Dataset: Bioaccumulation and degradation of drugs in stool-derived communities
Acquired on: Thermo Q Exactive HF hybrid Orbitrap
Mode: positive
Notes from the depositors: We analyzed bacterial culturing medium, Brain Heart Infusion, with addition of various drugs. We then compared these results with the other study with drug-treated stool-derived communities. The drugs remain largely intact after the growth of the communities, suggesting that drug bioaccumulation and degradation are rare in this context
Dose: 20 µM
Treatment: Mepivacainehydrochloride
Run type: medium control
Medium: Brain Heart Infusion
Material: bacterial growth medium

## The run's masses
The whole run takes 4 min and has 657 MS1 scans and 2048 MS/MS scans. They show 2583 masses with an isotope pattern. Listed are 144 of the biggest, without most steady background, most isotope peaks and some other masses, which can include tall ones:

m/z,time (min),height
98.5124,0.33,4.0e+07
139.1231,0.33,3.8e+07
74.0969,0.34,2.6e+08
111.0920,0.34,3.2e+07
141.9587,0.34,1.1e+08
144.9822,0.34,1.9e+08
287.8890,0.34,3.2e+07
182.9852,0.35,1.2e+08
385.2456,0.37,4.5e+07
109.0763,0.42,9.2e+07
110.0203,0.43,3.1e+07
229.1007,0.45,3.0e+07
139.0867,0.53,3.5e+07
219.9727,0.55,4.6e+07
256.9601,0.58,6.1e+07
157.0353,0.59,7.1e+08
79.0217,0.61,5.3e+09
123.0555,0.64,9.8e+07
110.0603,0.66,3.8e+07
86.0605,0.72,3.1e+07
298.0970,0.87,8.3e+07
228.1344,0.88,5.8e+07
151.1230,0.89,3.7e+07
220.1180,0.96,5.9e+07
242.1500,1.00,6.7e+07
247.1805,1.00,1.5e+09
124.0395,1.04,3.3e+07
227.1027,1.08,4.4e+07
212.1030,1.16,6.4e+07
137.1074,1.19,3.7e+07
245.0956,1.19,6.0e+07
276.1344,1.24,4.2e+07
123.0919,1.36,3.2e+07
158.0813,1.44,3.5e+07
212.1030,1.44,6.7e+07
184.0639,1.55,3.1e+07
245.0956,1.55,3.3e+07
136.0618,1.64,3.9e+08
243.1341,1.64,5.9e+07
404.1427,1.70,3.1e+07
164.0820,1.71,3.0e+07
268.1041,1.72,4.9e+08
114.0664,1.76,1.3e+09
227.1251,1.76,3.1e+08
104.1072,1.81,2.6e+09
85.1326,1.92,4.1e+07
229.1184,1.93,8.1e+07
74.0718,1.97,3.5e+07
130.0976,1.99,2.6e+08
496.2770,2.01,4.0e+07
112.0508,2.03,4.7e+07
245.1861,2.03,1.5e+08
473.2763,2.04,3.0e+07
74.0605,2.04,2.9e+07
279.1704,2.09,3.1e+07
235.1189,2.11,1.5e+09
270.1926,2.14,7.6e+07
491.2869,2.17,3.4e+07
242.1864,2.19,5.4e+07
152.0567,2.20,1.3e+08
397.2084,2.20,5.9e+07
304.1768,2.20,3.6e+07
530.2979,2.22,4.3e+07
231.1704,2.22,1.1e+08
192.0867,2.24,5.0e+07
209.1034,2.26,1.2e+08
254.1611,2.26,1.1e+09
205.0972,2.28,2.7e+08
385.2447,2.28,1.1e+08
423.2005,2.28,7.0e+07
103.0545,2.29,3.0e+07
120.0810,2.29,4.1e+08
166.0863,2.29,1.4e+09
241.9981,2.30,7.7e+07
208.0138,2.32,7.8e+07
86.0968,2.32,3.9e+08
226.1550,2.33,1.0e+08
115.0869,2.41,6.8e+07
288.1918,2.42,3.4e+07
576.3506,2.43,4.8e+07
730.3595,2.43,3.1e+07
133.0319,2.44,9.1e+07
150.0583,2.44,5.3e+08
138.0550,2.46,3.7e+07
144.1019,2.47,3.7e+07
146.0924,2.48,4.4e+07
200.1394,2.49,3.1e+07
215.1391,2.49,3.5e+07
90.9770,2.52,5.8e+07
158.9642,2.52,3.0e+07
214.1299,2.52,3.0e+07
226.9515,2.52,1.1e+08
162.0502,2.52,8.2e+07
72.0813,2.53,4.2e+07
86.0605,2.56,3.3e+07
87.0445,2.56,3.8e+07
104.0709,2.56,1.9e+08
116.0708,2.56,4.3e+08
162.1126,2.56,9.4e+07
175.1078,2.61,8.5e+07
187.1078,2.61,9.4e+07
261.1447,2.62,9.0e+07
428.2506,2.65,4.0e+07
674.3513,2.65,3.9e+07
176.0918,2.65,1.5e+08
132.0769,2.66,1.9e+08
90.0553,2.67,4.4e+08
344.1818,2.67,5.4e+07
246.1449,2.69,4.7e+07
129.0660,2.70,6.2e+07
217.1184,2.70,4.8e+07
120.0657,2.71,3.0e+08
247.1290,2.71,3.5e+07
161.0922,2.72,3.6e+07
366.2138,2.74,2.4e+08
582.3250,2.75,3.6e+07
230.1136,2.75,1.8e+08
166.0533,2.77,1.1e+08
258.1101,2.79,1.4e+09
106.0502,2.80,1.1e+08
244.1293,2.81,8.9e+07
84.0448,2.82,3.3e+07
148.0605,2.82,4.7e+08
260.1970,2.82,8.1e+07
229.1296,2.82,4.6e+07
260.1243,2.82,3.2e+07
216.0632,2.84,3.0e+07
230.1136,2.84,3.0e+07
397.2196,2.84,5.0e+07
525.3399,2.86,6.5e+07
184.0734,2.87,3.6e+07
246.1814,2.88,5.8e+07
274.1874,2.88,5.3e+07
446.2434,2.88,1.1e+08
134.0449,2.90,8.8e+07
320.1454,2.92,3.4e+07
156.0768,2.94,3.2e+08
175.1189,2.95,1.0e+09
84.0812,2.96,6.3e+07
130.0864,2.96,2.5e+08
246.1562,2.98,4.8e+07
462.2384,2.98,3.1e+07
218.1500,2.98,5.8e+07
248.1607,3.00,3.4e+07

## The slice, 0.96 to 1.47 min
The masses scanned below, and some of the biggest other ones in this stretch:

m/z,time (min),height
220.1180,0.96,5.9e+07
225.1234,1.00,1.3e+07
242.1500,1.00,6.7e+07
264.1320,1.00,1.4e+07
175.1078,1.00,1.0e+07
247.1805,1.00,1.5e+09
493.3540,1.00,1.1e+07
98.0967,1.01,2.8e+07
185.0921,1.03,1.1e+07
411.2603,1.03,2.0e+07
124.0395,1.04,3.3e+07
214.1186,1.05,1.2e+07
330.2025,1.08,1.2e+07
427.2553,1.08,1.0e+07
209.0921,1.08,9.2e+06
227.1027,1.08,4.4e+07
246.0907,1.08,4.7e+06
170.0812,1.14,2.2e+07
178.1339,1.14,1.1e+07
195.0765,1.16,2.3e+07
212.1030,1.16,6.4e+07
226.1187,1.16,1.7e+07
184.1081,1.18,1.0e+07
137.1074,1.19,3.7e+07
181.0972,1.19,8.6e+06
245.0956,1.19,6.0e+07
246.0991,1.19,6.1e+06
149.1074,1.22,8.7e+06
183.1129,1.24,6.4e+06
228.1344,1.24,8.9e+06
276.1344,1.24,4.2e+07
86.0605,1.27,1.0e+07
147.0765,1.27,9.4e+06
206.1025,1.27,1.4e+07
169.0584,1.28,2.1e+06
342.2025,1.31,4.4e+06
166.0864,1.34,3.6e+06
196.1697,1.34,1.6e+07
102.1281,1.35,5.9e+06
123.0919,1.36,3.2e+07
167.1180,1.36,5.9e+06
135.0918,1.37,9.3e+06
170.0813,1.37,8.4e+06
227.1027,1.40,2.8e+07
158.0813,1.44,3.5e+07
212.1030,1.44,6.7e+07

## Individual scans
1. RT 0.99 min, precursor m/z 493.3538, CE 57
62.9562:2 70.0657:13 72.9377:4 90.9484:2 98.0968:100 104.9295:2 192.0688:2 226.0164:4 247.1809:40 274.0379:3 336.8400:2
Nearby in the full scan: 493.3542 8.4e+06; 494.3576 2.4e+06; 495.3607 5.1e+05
Ion formula C30H45N4O2+; adduct and structure open.
Assigned peaks:
- 247.1809 = C15H23N2O+
- 98.0968 = C6H12N+
- 70.0657 = C4H8N+

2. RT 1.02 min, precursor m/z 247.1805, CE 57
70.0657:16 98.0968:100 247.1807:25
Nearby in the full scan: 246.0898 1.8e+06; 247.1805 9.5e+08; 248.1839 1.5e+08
[M+H]+ of C15H22N2O, probably mepivacaine, Cc1cccc(C)c1NC(=O)C1CCCCN1C.
Assigned peaks:
- 247.1807 = precursor
- 98.0968 = C6H12N+
- 70.0657 = C4H8N+
Possible structures for C15H22N2O [M+H]+ (probability):
- mepivacaine, Cc1cccc(C)c1NC(=O)C1CCCCN1C: 0.84
- CCN1CCCC1C(=O)Nc1c(C)cccc1C (in silico): 0.03
- something else: 0.13

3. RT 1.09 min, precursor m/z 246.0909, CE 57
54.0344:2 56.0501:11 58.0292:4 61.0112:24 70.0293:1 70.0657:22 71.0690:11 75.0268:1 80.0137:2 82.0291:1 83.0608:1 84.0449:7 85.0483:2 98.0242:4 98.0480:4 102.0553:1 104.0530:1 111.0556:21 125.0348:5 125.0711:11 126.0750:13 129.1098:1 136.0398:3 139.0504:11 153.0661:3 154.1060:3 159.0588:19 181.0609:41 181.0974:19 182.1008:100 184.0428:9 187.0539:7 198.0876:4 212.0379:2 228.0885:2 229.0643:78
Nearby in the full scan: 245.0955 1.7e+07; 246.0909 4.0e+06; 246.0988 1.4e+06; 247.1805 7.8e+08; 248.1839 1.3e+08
C9H16N3O3S+; most likely C9H15N3O3S as [M+H]+. No structure assigned.
Assigned peaks:
- 229.0643 = C9H13N2O3S+ (NH3 lost)
- 187.0539 = C7H11N2O2S+ (C2H5NO lost)
- 184.0428 = C8H10NO2S+ (CH6N2O lost)
- 181.0974 = C9H13N2O2+ (H3NOS lost)
- 181.0609 = C8H9N2O3+
- 159.0588 = C6H11N2OS+ (C3H5NO2 lost)
- 139.0504 = C6H7N2O2+
- 125.0711 = C6H9N2O+
- 125.0348 = C5H5N2O2+
- 111.0556 = C5H7N2O+
- 84.0449 = C4H6NO+
- 70.0657 = C4H8N+
- 61.0112 = C2H5S+
- 56.0501 = C3H6N+
Possible structures for C9H15N3O3S [M+H]+ (probability):
- CSCCC1NC(=O)C(CC(N)=O)NC1=O (in silico): 0.17
- something else: 0.83

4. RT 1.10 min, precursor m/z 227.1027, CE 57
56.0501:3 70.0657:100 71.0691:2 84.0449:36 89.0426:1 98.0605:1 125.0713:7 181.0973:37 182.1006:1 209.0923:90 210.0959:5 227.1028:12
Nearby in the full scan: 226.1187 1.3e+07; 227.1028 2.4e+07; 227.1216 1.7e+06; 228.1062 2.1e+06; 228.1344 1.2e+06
[M+H]+ of C10H14N2O4; a weak lead is Cyclo(Pro-Glu), O=C(O)CCC1NC(=O)C2CCCN2C1=O or something close to it.
Assigned peaks:
- 227.1028 = precursor
- 209.0923 = C10H13N2O3+ (H2O lost)
- 181.0973 = C9H13N2O2+ (CH2O2 lost)
- 125.0713 = C6H9N2O+
- 84.0449 = C4H6NO+
- 70.0657 = C4H8N+

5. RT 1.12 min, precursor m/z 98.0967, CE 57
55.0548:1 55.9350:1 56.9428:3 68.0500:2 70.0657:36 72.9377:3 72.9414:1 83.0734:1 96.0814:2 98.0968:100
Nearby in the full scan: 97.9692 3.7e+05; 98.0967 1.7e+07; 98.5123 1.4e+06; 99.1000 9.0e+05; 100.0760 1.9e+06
Appears at about the same time as scan 2, which has this ion among its fragments, so it may be a piece formed before the scan. Going by this scan only: Ion formula C6H12N+; adduct and structure open.
Assigned peaks:
- 98.0968 = precursor
- 70.0657 = C4H8N+ (C2H4 lost)
- 68.0500 = C4H6N+ (C2H6 lost)
Possible structures for C6H13NO [M+H-H2O]+ (probability):
- 1-methylpiperidin-4-ol, CN1CCC(O)CC1: 0.07
- 1-methylpiperidin-3-ol, CN1CCCC(O)C1: 0.04
- something else: 0.89

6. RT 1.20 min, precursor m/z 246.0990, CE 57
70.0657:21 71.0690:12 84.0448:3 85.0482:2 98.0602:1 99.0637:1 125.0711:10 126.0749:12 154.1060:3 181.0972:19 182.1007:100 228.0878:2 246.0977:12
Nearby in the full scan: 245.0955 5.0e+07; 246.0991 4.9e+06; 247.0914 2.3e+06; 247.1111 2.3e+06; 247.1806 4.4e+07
Ion formula C10H17N2O3S+; adduct and structure open. The selected precursor is its M+1 isotope peak.

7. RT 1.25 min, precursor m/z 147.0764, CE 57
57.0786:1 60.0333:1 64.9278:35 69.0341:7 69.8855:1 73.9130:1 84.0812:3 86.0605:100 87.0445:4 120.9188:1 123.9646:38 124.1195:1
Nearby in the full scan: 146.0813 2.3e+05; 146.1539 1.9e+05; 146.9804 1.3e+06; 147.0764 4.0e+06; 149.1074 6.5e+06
[M+H]+ of C5H10N2O3; best candidate, uncertain: 4-Ureido-butyric acid, NC(=O)NCCCC(=O)O.
Assigned peaks:
- 87.0445 = C4H7O2+ (CH4N2O lost)
- 86.0605 = C4H8NO+ (CH3NO2 lost)
- 69.0341 = C4H5O+ (CH6N2O2 lost)
Possible structures for C5H10N2O3 [M+H]+ (probability):
- 4-Ureido-butyric acid, NC(=O)NCCCC(=O)O: 0.50
- something else: 0.50

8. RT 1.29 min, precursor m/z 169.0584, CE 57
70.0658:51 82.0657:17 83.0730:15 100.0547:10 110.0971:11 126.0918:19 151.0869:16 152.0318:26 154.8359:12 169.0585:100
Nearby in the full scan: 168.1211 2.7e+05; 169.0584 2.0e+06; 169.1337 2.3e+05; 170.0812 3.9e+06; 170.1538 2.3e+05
Appears at about the same time as scan 7, and together they fit one molecule, C5H10N2O3, as [M+H]+ there and [M+Na]+ here. That would make the ion C5H10N2NaO3+.
Assigned peaks:
- 169.0585 = precursor
- 152.0318 = C5H7NNaO3+ (NH3 lost)
- 82.0657 = C5H8N+ (H2NNaO3 lost)
- 70.0658 = C4H8N+ (CH2NNaO3 lost)
Possible structures for C5H10N2O3 [M+Na]+ (probability):
- Glutamine, NC(=O)CCC(N)C(=O)O: 0.36
- 4-Ureido-butyric acid, NC(=O)NCCCC(=O)O: 0.06
- something else: 0.58

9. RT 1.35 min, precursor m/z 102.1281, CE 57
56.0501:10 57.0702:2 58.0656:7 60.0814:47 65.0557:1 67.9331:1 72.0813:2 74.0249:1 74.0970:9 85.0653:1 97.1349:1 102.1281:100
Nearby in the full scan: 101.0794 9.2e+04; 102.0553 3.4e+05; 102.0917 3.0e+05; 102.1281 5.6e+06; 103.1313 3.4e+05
Ion formula C6H16N+; adduct and structure open.
Assigned peaks:
- 102.1281 = precursor
- 74.0970 = C4H12N+ (C2H4 lost)
- 60.0814 = C3H10N+ (C3H6 lost)
- 58.0656 = C3H8N+ (C3H8 lost)

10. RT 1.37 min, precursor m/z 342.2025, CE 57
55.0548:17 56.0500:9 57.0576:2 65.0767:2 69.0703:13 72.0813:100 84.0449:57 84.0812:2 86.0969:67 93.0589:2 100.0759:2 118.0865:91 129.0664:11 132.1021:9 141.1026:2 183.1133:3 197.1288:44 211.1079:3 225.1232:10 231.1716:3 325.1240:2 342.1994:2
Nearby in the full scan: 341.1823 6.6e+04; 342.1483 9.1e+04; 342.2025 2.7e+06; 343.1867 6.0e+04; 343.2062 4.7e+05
Ion formula C16H28N3O5+; adduct and structure open.
Assigned peaks:
- 342.1994 = precursor
- 225.1232 = C11H17N2O3+
- 197.1288 = C10H17N2O2+
- 132.1021 = C6H14NO2+
- 129.0664 = C5H9N2O2+
- 118.0865 = C5H12NO2+
- 86.0969 = C5H12N+
- 84.0449 = C4H6NO+
- 72.0813 = C4H10N+
- 69.0703 = C5H9+
- 56.0500 = C3H6N+
- 55.0548 = C4H7+
Possible structures (probability):
- Glu-Ile-Val, CCC(C)C(NC(=O)C(N)CCC(=O)O)C(=O)NC(C(=O)O)C(C)C as [M+H-H2O]+: 0.11
- CCC(C)C(NC(=O)C1CCC(=O)N1)C(=O)NC(C(=O)O)C(C)C as [M+H]+ (in silico): 0.09
- something else: 0.80

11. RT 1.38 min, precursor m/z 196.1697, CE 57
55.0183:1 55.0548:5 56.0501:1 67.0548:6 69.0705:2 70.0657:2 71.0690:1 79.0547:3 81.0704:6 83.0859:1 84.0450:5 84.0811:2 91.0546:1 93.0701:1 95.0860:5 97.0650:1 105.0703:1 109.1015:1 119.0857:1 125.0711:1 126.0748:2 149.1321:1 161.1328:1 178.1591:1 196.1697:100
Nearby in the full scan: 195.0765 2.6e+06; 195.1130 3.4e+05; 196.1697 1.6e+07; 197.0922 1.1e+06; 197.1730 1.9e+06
C12H22NO+; most likely C12H21NO as [M+H]+. No structure assigned.
Assigned peaks:
- 196.1697 = precursor
- 178.1591 = C12H20N+ (H2O lost)
- 161.1328 = C12H17+ (H2O + NH3 lost)
- 149.1321 = C11H17+ (CH5NO lost)
- 119.0857 = C9H11+
- 109.1015 = C8H13+ (C4H9NO lost)
- 105.0703 = C8H9+
- 97.0650 = C6H9O+ (C6H13N lost)
- 95.0860 = C7H11+
- 93.0701 = C7H9+
- 91.0546 = C7H7+
- 84.0811 = C5H10N+
- 84.0450 = C4H6NO+
- 83.0859 = C6H11+
- 81.0704 = C6H9+
- 79.0547 = C6H7+
- 70.0657 = C4H8N+
- 69.0705 = C5H9+
- 67.0548 = C5H7+
- 56.0501 = C3H6N+
- 55.0548 = C4H7+
- 55.0183 = C3H3O+
Possible structures for C12H21NO [M+H]+ (probability):
- 5-[(E)-oct-1-enyl]pyrrolidin-2-one, CCCCCCC=CC1CCC(=O)N1: 0.16
- something else: 0.84

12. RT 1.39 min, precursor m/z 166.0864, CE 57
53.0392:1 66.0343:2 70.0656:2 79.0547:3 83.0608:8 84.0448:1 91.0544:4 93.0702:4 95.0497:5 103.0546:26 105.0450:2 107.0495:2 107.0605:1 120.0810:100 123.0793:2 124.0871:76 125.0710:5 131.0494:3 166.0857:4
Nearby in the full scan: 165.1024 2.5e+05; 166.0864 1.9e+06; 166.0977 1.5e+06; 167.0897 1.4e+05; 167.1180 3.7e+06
Best structure, with high confidence: Phenylalanine, NC(Cc1ccccc1)C(=O)O (C9H11NO2, [M+H]+). Likely class: Carboxylic acids and derivatives.
Assigned peaks:
- 166.0857 = precursor
- 120.0810 = C8H10N+ phenylalanine immonium
- 103.0546 = C8H7+ (CH5NO2 lost)
- 95.0497 = C6H7O+ (C3H5NO lost)
- 91.0544 = C7H7+ benzyl/tropylium
Possible structures for C9H11NO2 [M+H]+ (probability):
- Phenylalanine, NC(Cc1ccccc1)C(=O)O: 0.93
- something else: 0.07

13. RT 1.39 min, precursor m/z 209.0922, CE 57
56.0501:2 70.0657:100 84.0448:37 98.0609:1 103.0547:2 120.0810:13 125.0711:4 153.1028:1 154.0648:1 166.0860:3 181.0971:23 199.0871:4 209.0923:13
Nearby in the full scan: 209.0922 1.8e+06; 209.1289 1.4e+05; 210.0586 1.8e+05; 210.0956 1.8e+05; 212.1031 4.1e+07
This mass peaks at the same time as that of scan 4, and the two masses fit one molecule, C10H14N2O4, as [M+H]+ there and [M+H-H2O]+ here. So this ion is probably C10H13N2O3+.
Assigned peaks:
- 209.0923 = precursor
- 181.0971 = C9H13N2O2+ (CO lost)
- 125.0711 = C6H9N2O+ (C4H4O2 lost)
- 120.0810 = C8H10N+ (C2H3NO3 lost)
- 84.0448 = C4H6NO+
- 70.0657 = C4H8N+

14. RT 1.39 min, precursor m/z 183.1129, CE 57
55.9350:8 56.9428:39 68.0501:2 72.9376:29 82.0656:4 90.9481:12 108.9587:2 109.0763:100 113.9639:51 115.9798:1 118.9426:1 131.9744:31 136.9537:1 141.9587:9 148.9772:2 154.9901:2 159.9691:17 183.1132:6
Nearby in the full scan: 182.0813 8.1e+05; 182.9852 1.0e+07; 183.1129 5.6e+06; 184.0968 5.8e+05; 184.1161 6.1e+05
Likely inorganic or metal-containing ion. A better scan would help confirm this. The spectrum may be mixed.

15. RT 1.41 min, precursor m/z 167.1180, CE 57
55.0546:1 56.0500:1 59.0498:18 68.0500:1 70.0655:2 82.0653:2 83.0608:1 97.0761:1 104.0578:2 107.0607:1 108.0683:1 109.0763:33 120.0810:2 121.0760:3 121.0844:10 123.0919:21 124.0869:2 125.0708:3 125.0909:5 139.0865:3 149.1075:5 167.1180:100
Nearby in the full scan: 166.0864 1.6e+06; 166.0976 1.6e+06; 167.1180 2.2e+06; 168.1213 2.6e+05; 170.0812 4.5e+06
Ion formula C9H15N2O+; adduct and structure open.
Assigned peaks:
- 167.1180 = precursor
- 149.1075 = C9H13N2+ (H2O lost)
- 139.0865 = C7H11N2O+ (C2H4 lost)
- 125.0708 = C6H9N2O+ (C3H6 lost)
- 123.0919 = C7H11N2+ (C2H4O lost)
- 121.0760 = C7H9N2+ (C2H6O lost)
- 120.0810 = C8H10N+ (CH5NO lost)
- 109.0763 = C6H9N2+ (C3H6O lost)
- 82.0653 = C5H8N+ (C4H7NO lost)
- 70.0655 = C4H8N+ (C5H7NO lost)
- 68.0500 = C4H6N+ (C5H9NO lost)
- 59.0498 = C3H7O+

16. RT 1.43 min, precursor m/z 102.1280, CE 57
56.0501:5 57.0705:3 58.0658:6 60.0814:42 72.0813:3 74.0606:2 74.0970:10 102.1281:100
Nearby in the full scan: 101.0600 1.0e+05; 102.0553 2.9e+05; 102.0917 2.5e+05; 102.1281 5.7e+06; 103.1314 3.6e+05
Ion formula C6H16N+; adduct and structure open.
Assigned peaks:
- 102.1281 = precursor
- 74.0970 = C4H12N+ (C2H4 lost)
- 72.0813 = C4H10N+ (C2H6 lost)
- 60.0814 = C3H10N+ (C3H6 lost)
- 58.0658 = C3H8N+ (C3H8 lost)
- 57.0705 = C4H9+ (C2H7N lost)

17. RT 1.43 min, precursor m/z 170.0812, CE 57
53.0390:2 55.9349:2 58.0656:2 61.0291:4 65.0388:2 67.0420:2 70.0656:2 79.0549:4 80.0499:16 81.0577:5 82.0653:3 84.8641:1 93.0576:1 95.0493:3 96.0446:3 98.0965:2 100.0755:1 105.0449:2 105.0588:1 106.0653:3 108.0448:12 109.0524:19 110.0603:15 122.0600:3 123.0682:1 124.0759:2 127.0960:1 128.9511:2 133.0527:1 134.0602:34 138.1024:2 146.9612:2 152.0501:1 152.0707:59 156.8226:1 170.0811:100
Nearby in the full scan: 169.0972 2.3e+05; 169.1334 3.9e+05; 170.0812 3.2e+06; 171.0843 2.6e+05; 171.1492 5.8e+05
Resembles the [M+H]+ spectrum of Ginkgotoxin (COCc1c(CO)cnc(C)c1O, m/z 184.0968); the precursor differs by -CH2. (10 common, 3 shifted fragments) That gives C8H11NO3 ([M+H]+). Likely change: one CH2 fewer (demethylated form or lower homolog). The scaffold is a hypothesis.
Assigned peaks:
- 170.0811 = precursor
- 152.0707 = C8H10NO2+ (H2O lost)
- 134.0602 = C8H8NO+ (2 H2O lost)
- 124.0759 = C7H10NO+ (CH2O2 lost)
- 110.0603 = C6H8NO+ (C2H4O2 lost)
- 109.0524 = C6H7NO+•
- 106.0653 = C7H8N+ (CH2O2 + H2O lost)
- 96.0446 = C5H6NO+ (C3H6O2 lost)
- 95.0493 = C6H7O+ (C2H5NO2 lost)
- 82.0653 = C5H8N+ (C3H4O3 lost)
- 80.0499 = C5H6N+ (C3H6O3 lost)
- 79.0549 = C6H7+ (C2H5NO3 lost)
- 65.0388 = C5H5+
- 53.0390 = C4H5+

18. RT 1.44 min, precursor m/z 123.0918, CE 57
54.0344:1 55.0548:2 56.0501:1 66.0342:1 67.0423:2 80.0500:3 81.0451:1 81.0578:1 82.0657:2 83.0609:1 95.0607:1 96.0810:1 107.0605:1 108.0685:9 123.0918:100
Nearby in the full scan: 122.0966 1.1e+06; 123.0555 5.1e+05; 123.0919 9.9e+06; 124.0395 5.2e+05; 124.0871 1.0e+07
Ion formula C7H11N2+; adduct and structure open.
Assigned peaks:
- 123.0918 = precursor
- 108.0685 = C6H8N2+•
- 107.0605 = C6H7N2+ (CH4 lost)
- 96.0810 = C6H10N+ (HCN lost)
- 95.0607 = C5H7N2+ (C2H4 lost)
- 83.0609 = C4H7N2+ (C3H4 lost)
- 82.0657 = C5H8N+ (C2H3N lost)
- 81.0451 = C4H5N2+ (C3H6 lost)
- 80.0500 = C5H6N+ (C2H5N lost)
- 66.0342 = C4H4N+ (C3H7N lost)
- 56.0501 = C3H6N+ (C4H5N lost)
- 55.0548 = C4H7+ (C3H4N2 lost)
- 54.0344 = C3H4N+ (C4H7N lost)

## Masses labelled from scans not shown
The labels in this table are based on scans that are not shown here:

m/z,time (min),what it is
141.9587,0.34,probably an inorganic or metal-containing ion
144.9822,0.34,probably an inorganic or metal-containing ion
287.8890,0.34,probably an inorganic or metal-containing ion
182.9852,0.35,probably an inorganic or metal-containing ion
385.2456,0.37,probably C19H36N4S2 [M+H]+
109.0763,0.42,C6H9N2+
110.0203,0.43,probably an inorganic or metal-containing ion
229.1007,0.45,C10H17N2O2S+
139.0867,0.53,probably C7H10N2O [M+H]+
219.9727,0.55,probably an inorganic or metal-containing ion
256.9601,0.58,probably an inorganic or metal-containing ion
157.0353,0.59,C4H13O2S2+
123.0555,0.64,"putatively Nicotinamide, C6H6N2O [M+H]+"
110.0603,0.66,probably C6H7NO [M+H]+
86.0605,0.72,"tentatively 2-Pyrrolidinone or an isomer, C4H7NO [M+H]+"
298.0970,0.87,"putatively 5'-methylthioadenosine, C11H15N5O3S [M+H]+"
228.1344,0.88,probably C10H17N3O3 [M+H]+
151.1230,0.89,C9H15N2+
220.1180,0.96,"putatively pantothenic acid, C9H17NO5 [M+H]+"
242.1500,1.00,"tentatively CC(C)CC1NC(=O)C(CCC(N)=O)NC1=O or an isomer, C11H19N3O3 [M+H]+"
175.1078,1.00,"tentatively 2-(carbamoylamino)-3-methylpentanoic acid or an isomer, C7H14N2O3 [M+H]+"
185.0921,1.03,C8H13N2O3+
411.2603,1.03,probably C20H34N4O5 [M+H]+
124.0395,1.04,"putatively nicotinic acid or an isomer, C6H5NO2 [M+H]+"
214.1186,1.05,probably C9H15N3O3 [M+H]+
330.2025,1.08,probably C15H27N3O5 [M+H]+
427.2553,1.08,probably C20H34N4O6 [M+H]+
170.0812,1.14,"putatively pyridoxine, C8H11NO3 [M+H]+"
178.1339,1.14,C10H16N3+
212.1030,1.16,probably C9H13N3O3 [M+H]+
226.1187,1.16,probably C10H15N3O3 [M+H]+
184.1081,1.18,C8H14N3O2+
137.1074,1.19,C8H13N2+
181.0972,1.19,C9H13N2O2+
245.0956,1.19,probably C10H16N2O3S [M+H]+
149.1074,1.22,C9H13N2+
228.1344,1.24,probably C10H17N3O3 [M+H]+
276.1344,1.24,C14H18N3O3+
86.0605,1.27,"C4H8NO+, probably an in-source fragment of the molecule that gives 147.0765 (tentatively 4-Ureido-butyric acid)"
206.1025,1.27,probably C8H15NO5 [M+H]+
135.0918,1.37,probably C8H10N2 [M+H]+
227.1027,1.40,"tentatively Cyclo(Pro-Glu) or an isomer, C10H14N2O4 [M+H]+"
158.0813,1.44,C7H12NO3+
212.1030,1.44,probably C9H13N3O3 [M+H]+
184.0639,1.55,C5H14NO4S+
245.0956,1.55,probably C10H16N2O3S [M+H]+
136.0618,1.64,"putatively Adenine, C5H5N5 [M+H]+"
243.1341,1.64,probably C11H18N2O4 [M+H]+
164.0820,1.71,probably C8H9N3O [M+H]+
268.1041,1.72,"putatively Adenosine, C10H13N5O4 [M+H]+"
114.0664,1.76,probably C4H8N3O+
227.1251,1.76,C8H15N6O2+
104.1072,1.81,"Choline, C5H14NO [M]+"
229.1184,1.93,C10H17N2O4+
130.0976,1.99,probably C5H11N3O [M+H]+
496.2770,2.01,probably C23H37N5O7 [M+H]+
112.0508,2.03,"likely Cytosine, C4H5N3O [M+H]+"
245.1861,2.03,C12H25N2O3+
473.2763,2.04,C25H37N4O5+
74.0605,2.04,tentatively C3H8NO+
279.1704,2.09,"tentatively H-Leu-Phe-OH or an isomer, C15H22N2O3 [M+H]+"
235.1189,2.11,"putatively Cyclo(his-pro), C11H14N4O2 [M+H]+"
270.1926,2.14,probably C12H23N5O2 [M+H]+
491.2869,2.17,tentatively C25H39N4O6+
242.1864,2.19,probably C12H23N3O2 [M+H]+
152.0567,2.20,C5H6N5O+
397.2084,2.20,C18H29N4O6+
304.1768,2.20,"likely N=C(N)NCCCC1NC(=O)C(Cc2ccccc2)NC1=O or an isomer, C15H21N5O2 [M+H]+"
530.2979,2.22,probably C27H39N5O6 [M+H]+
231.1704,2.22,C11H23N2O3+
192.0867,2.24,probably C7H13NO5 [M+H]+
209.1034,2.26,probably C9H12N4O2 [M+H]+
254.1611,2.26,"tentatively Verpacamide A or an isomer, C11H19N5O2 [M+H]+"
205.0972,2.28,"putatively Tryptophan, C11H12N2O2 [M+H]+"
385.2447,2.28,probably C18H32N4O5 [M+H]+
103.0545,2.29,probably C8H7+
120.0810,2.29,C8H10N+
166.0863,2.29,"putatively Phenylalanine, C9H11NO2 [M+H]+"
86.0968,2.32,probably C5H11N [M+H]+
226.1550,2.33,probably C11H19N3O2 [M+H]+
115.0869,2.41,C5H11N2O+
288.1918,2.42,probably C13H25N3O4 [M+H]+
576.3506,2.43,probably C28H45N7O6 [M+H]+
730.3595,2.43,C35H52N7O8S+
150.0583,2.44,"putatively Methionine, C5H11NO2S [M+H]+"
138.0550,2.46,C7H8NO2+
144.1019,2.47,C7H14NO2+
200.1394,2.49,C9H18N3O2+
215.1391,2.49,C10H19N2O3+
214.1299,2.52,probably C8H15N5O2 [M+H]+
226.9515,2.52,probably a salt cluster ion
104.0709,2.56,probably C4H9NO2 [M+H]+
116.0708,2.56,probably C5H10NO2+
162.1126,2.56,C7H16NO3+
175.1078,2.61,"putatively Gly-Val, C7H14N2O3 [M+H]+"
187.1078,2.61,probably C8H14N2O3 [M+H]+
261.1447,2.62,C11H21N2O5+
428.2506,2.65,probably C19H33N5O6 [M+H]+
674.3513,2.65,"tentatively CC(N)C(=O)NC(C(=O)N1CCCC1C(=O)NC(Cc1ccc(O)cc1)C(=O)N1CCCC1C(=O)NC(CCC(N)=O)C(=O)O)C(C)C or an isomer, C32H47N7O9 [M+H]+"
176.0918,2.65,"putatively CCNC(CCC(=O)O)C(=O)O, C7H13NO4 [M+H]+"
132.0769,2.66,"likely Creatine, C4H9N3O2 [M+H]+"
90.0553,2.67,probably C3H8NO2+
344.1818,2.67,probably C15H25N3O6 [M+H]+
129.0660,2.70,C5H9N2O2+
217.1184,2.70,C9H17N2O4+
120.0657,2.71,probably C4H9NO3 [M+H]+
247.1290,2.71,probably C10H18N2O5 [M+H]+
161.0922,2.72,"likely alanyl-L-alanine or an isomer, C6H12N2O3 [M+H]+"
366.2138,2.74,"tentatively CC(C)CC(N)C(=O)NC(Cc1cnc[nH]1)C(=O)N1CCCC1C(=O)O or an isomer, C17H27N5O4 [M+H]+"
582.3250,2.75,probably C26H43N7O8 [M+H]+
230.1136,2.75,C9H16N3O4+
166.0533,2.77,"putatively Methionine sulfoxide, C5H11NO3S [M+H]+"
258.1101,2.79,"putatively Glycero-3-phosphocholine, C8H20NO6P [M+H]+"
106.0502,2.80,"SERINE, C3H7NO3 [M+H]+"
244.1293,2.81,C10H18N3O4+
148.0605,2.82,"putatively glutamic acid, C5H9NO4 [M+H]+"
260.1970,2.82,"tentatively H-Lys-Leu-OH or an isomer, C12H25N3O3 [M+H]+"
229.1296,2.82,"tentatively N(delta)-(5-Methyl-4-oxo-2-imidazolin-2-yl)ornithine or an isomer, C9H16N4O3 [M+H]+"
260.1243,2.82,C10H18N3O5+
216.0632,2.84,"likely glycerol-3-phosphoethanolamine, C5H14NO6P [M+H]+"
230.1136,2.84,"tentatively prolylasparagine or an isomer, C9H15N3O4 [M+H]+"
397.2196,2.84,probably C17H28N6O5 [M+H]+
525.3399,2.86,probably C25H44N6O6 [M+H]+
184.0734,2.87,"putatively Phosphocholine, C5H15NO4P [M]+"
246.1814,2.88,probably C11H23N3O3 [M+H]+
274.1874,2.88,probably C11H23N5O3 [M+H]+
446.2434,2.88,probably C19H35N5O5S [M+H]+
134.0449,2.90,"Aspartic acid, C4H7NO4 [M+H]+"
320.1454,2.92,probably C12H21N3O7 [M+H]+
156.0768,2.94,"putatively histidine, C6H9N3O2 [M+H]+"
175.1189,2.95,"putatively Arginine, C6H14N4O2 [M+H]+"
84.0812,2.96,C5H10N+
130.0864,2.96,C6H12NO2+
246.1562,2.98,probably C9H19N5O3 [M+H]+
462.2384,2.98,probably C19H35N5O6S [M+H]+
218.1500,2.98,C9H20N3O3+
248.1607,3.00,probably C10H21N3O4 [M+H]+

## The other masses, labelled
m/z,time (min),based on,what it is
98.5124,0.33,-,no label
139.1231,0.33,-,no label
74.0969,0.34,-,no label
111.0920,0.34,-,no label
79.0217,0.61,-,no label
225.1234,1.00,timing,probably [M+H-NH3]+ of the molecule that gives 242.1500 (tentatively CC(C)CC1NC(=O)C(CCC(N)=O)NC1=O or an isomer)
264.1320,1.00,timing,probably [M+Na]+ of the molecule that gives 242.1500 (tentatively CC(C)CC1NC(=O)C(CCC(N)=O)NC1=O or an isomer)
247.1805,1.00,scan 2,"likely mepivacaine, C15H22N2O [M+H]+"
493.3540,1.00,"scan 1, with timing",probably [2M+H]+ of the molecule that gives 247.1805 (likely mepivacaine)
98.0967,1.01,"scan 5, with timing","C6H12N+, probably an in-source fragment of the molecule that gives 247.1805 (likely mepivacaine)"
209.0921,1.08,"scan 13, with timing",probably [M+H-H2O]+ of the molecule that gives 227.1027 (tentatively Cyclo(Pro-Glu) or an isomer)
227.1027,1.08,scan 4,"tentatively Cyclo(Pro-Glu) or an isomer, C10H14N2O4 [M+H]+"
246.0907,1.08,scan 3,probably C9H15N3O3S [M+H]+
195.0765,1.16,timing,probably [M+H-NH3]+ of the molecule that gives 212.1030 (C9H13N3O3)
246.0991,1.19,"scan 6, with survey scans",probably an isotope peak of 245.0956
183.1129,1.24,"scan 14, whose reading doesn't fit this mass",no label
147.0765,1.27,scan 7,"tentatively 4-Ureido-butyric acid, C5H10N2O3 [M+H]+"
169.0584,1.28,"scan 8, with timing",probably [M+Na]+ of the molecule that gives 147.0765 (tentatively 4-Ureido-butyric acid)
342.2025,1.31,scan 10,C16H28N3O5+
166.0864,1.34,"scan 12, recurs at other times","Phenylalanine, C9H11NO2 [M+H]+ (perhaps background, or a peak's tail)"
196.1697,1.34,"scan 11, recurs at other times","probably C12H21NO [M+H]+ (perhaps background, or a peak's tail)"
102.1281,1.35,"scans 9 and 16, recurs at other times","C6H16N+ (perhaps background, or a peak's tail)"
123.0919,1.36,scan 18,C7H11N2+
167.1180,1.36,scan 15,C9H15N2O+
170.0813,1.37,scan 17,probably C8H11NO3 [M+H]+
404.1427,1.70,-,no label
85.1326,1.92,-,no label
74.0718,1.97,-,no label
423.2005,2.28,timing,probably [M+K]+ of the molecule that gives 385.2447 (C18H32N4O5)
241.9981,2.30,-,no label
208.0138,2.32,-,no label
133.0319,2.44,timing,probably [M+H-NH3]+ of the molecule that gives 150.0583 (putatively Methionine)
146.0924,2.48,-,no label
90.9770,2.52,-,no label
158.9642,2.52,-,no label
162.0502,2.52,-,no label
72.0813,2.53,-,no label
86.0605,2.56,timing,probably [M+H-H2O]+ of the molecule that gives 104.0709 (C4H9NO2)
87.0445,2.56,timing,probably [M+H-NH3]+ of the molecule that gives 104.0709 (C4H9NO2)
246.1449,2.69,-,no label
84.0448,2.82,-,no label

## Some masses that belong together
- At 1.00 min, 3 masses probably come from one molecule, tentatively CC(C)CC1NC(=O)C(CCC(N)=O)NC1=O or an isomer (C11H19N3O3): 242.1500 [M+H]+, 264.1320 [M+Na]+ and 225.1234 [M+H-NH3]+.
- At 1.00 min, 3 masses probably come from one molecule, likely mepivacaine (C15H22N2O): 247.1805 [M+H]+, 493.3540 [2M+H]+ and 98.0967 fragment.
- At 1.08 min, 2 masses probably come from one molecule, tentatively Cyclo(Pro-Glu) or an isomer (C10H14N2O4): 227.1027 [M+H]+ and 209.0921 [M+H-H2O]+.
- At 1.16 min, 2 masses probably come from one molecule, C9H13N3O3: 212.1030 [M+H]+ and 195.0765 [M+H-NH3]+.
- At 1.27 min, 3 masses probably come from one molecule, tentatively 4-Ureido-butyric acid (C5H10N2O3): 147.0765 [M+H]+, 169.0584 [M+Na]+ and 86.0605 fragment.
- At 2.28 min, 2 masses probably come from one molecule, C18H32N4O5: 385.2447 [M+H]+ and 423.2005 [M+K]+.
- At 2.44 min, 2 masses probably come from one molecule, putatively Methionine (C5H11NO2S): 150.0583 [M+H]+ and 133.0319 [M+H-NH3]+.
- At 2.56 min, 3 masses probably come from one molecule, C4H9NO2: 104.0709 [M+H]+, 86.0605 [M+H-H2O]+ and 87.0445 [M+H-NH3]+.